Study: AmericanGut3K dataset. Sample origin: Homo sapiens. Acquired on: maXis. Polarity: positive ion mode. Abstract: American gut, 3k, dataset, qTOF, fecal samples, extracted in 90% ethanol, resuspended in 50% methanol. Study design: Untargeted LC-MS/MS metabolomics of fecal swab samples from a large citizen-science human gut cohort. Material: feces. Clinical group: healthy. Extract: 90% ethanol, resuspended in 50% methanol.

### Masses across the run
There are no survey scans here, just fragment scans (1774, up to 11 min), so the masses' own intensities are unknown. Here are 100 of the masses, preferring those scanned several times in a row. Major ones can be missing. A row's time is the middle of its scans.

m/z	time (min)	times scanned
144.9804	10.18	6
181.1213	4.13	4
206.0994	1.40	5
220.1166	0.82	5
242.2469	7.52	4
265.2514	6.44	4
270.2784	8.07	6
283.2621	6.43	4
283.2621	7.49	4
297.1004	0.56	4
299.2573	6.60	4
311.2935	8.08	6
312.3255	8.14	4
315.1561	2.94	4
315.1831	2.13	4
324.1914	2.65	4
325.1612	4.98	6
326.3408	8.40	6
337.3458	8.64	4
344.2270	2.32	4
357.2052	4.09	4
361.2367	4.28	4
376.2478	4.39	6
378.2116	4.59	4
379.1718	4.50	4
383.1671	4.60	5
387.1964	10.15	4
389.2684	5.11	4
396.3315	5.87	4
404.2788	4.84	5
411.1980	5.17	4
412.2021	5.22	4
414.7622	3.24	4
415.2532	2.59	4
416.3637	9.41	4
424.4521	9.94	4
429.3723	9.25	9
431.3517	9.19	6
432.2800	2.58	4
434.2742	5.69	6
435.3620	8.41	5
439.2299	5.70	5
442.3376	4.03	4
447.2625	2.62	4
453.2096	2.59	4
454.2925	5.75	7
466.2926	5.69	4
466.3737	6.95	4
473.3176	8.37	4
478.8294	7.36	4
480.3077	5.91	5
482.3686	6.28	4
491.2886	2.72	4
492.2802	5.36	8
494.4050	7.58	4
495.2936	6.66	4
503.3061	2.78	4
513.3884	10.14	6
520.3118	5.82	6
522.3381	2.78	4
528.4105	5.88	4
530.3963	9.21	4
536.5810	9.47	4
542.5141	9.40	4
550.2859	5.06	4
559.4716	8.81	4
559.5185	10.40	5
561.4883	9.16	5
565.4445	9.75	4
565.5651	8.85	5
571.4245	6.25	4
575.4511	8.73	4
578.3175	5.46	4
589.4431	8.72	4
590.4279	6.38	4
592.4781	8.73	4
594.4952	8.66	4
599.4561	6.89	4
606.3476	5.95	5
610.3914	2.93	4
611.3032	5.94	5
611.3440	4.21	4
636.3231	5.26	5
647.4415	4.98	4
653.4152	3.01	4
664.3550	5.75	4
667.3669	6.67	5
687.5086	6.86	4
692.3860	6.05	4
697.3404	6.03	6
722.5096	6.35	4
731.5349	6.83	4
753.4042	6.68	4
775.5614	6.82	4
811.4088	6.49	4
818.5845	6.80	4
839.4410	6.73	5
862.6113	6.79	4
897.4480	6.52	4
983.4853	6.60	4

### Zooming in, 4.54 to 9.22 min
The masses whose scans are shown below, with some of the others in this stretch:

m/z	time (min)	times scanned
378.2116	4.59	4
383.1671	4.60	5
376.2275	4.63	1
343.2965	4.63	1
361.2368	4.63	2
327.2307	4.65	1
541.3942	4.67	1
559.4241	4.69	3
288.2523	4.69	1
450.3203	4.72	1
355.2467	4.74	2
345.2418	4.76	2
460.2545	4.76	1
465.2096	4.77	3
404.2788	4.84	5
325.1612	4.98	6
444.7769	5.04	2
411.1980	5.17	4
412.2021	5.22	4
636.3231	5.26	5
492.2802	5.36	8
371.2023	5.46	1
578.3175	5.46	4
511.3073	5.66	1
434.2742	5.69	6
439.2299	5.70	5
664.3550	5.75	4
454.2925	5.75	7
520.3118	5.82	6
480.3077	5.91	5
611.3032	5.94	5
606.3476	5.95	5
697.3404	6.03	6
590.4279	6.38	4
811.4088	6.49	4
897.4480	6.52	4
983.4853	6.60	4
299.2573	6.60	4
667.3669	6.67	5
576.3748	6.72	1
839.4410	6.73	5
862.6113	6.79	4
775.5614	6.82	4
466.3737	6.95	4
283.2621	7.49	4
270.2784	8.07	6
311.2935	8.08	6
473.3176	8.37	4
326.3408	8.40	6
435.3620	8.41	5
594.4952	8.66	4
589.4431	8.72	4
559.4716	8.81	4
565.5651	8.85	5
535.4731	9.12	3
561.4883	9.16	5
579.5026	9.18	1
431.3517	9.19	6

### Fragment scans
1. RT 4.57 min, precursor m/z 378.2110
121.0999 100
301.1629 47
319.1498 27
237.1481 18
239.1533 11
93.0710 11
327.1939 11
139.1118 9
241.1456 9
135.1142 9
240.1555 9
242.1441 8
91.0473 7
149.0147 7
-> Ion C17H32NO8+, likely [M+NH4]+ of C17H28O8; structure open. (p = 0.90). Class: Carboxylic acids and derivatives. This scan alone may not settle the call.
Chance of each structure for C17H28O8 [M+NH4]+: [5-acetyloxy-3,3-bis(2-acetyloxyethyl)pentyl] acetate, CC(=O)OCCC(CCOC(C)=O)(CCOC(C)=O)CCOC(C)=O 13%; 4,6,8-triacetyloxynonan-2-yl acetate, CC(=O)OC(C)CC(CC(CC(C)OC(C)=O)OC(C)=O)OC(C)=O 10%; [(2R,3R,4R,5S)-3,4,5-triacetyloxynonan-2-yl] acetate, CCCCC(OC(C)=O)C(OC(C)=O)C(OC(C)=O)C(C)OC(C)=O 5%; other 72%
Peak formulas, by exact mass: m/z 121.0999 C9H13+; m/z 139.1118 C9H15O+; m/z 237.1481 C14H21O3+; m/z 301.1629 C15H25O6+ loss of C2H7NO2

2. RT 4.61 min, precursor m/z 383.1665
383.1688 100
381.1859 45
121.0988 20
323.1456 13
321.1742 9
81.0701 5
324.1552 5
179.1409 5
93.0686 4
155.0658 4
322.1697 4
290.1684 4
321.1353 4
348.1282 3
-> Appears at about the same time as scan 1, and the two masses fit one molecule, C17H28O8, as [M+NH4]+ there and [M+Na]+ here. The ion is then C17H28NaO8+.

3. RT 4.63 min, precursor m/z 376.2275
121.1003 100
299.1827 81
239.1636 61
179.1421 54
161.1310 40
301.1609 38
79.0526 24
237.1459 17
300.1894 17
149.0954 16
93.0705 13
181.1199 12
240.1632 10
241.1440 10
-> Low-mass fragments fit 121.1003 C9H13+, 93.0705 C7H9+.

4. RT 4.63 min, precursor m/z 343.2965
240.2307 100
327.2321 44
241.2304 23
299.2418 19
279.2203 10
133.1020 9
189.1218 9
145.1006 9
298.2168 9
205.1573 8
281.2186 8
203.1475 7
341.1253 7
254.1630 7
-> Ion formula probably C19H39N2O3+. (p = 0.90). Class: Carboxylic acids and derivatives.
Peak formulas, by exact mass: m/z 145.1006 C11H13+; m/z 189.1218 C8H17N2O3+; m/z 240.2307 C15H30NO+; m/z 279.2203 C17H29NO2+•

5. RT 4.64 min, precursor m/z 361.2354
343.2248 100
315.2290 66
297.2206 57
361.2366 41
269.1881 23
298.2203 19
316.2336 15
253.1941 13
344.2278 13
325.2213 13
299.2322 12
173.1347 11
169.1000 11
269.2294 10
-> Ion C22H33O4+, likely [M+H]+ of C22H32O4; structure open. This scan alone may not settle the call. (p = 0.76).
Chance of each structure for C22H32O4 [M+H]+: CC(C(=O)O)C1CCC2C3CCC4CC5CCC4(C)C3(O5)C(=O)CC12C 12%; CC(C(=O)O)C1CCC2C3CCC4CC(=O)CCC4(C)C3C(=O)CC12C 4%; CC1(O)C(=O)OC2CC3C4CC=C5CC(O)CCC5(C)C4CCC3(C)C21 3%; other 81%
Peak formulas, by exact mass: m/z 169.1000 C13H13+; m/z 253.1941 C19H25+; m/z 269.1881 C19H25O+ loss of C3H8O3; m/z 297.2206 C21H29O+ loss of CH2O2 + H2O; m/z 343.2248 C22H31O3+ loss of H2O; m/z 361.2366 C22H33O4+ (precursor)

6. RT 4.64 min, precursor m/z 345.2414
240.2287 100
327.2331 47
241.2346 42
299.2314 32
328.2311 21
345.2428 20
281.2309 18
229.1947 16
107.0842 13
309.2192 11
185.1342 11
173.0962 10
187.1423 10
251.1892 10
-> The ion is C22H33O3+. Some main peaks are unassigned, so the spectrum may be mixed.

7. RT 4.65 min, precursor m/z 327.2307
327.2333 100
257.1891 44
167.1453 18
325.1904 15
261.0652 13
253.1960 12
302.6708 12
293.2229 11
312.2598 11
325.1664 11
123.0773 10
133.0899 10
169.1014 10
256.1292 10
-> Ion formula probably C22H31O2+.

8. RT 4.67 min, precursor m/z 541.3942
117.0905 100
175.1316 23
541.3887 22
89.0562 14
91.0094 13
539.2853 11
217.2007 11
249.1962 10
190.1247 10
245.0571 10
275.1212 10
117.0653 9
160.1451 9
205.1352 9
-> Ion formula probably C27H57O10+. (p = 0.67). Class: Organooxygen compounds.
Chance of each structure for C27H56O10 [M+H]+: PPG (9), CC(O)COC(C)COC(C)COC(C)COC(C)COC(C)COC(C)COC(C)COC(C)CO 43%; other 57%
Peak formulas, by exact mass: m/z 117.0905 C6H13O2+; m/z 175.1316 C9H19O3+; m/z 541.3887 C27H57O10+ (precursor)

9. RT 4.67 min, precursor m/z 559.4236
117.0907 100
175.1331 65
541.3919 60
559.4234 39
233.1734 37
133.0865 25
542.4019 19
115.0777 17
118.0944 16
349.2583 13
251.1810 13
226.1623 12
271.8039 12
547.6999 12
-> Low-mass fragments fit 133.0865 C6H13O3+.

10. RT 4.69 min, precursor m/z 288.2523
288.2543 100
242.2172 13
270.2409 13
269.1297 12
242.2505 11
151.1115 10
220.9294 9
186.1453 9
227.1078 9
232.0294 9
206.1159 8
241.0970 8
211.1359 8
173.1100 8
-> Ion formula probably C16H34NO3+.

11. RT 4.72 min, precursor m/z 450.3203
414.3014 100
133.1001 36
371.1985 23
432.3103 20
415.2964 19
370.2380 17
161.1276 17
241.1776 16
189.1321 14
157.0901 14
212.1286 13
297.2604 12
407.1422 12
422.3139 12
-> The ion is C26H44NO5+. (p = 0.99). Class: Steroids and steroid derivatives.
Chance of each structure for C26H43NO5 [M+H]+: glycodeoxycholic acid, CC(CCC(=O)NCC(=O)O)C1CCC2C3CCC4CC(O)CCC4(C)C3CC(O)C12C 29%; other 71%
Peak formulas, by exact mass: m/z 133.1001 C10H13+; m/z 212.1286 C11H18NO3+; m/z 370.2380 C23H32NO3+; m/z 414.3014 C26H40NO3+ loss of 2 H2O; m/z 432.3103 C26H42NO4+ loss of H2O

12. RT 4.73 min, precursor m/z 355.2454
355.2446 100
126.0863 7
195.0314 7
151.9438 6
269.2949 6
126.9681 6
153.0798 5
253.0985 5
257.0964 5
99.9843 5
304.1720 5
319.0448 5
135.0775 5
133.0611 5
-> The ion is C18H36NaO5+. Another ion of the same compound would help confirm this.

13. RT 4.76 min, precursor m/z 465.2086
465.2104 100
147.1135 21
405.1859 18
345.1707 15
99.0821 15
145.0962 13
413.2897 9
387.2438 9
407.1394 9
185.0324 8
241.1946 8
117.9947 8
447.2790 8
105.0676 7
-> Ion formula probably C22H34NaO9+. This scan alone may not settle the call.

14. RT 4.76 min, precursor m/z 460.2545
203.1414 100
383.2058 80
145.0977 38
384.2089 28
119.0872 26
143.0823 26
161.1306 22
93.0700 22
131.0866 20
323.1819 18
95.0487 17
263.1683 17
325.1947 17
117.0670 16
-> Ion formula probably C22H38NO9+.

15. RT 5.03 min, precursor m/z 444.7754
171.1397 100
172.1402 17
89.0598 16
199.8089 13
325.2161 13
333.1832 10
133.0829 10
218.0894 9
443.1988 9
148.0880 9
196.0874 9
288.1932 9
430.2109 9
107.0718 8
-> Low-mass fragments fit 89.0598 C4H9O2+.

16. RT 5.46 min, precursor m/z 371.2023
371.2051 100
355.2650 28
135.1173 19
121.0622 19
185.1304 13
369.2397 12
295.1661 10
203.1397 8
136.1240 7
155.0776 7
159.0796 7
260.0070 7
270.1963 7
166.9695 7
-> Low-mass fragments fit 135.1173 C10H15+.

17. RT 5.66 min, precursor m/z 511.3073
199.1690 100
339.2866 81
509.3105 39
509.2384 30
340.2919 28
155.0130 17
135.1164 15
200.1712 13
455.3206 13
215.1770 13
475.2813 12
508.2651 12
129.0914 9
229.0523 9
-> Ion formula probably C28H47O6S+. (p = 0.58).
Peak formulas, by exact mass: m/z 129.0914 C7H13O2+; m/z 135.1164 C10H15+; m/z 199.1690 C12H23O2+; m/z 229.0523 C10H13O4S+; m/z 339.2866 C21H39O3+; m/z 455.3206 C26H47O4S+ loss of C2O2

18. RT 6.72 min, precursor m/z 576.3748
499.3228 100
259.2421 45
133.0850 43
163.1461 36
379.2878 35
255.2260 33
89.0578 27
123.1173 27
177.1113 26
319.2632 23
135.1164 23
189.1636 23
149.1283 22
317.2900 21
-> Low-mass fragments fit 135.1164 C10H15+, 123.1173 C9H15+.

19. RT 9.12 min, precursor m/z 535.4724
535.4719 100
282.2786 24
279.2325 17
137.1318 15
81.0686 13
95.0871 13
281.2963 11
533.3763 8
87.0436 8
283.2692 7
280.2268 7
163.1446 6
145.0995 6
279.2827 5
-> Low-mass fragments fit 137.1318 C10H17+, 87.0436 C4H7O2+.

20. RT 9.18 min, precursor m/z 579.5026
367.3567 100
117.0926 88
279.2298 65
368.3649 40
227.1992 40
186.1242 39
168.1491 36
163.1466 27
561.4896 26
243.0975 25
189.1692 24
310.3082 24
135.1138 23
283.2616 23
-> Mass differences fit H2O to 561.4896.

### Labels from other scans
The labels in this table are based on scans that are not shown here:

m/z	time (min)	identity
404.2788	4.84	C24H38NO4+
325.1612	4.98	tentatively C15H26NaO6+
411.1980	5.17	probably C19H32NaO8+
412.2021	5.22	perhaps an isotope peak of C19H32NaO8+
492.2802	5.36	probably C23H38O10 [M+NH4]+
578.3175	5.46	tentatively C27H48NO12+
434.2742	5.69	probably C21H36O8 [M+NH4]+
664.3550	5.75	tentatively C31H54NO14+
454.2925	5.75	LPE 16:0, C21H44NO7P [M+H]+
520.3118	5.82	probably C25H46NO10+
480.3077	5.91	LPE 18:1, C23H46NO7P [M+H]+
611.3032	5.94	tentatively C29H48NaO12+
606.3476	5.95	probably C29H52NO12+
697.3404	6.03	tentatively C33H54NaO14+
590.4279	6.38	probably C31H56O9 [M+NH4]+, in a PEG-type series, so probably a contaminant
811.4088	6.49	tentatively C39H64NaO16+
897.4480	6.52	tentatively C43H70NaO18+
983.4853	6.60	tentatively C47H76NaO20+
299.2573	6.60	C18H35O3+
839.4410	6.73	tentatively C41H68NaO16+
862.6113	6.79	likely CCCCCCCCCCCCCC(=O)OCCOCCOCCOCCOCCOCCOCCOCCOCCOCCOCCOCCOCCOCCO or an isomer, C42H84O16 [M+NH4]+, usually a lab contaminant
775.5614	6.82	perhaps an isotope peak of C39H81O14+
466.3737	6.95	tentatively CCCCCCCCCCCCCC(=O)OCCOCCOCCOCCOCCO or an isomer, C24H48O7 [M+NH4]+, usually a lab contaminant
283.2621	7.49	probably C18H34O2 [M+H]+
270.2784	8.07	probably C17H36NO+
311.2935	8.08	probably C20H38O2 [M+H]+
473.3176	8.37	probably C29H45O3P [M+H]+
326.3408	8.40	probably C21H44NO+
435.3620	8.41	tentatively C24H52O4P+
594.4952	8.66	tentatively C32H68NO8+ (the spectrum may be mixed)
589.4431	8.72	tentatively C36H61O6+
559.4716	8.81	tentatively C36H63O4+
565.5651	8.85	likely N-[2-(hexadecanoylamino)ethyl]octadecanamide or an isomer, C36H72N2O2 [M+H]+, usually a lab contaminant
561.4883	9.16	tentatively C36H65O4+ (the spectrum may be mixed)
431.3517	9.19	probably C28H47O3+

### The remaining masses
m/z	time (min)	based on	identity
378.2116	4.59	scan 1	probably C17H28O8 [M+NH4]+
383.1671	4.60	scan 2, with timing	probably [M+Na]+ of the molecule that gives 378.2116 (C17H28O8)
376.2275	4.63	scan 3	unlabelled
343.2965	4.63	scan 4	tentatively C19H39N2O3+
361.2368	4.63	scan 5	probably C22H32O4 [M+H]+
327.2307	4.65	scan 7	tentatively C22H31O2+
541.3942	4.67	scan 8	tentatively C27H57O10+
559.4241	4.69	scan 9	unlabelled
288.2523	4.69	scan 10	tentatively C16H34NO3+
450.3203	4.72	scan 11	C26H44NO5+
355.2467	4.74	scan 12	probably C18H36NaO5+
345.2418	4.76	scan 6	probably C22H33O3+ (the spectrum may be mixed)
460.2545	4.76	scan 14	tentatively C22H38NO9+
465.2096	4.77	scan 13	tentatively C22H34NaO9+
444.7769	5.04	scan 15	unlabelled
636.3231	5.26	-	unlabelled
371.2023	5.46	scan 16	unlabelled
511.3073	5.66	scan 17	tentatively C28H47O6S+
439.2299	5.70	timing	probably [M+Na]+ of the molecule that gives 434.2742 (C21H36O8)
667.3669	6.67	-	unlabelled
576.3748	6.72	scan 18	unlabelled
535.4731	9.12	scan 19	unlabelled
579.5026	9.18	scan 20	unlabelled

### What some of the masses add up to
- At 4.59 min, 2 masses probably come from one molecule, C17H28O8: 378.2116 [M+NH4]+ and 383.1671 [M+Na]+.
- At 5.69 min, 2 masses probably come from one molecule, C21H36O8: 434.2742 [M+NH4]+ and 439.2299 [M+Na]+.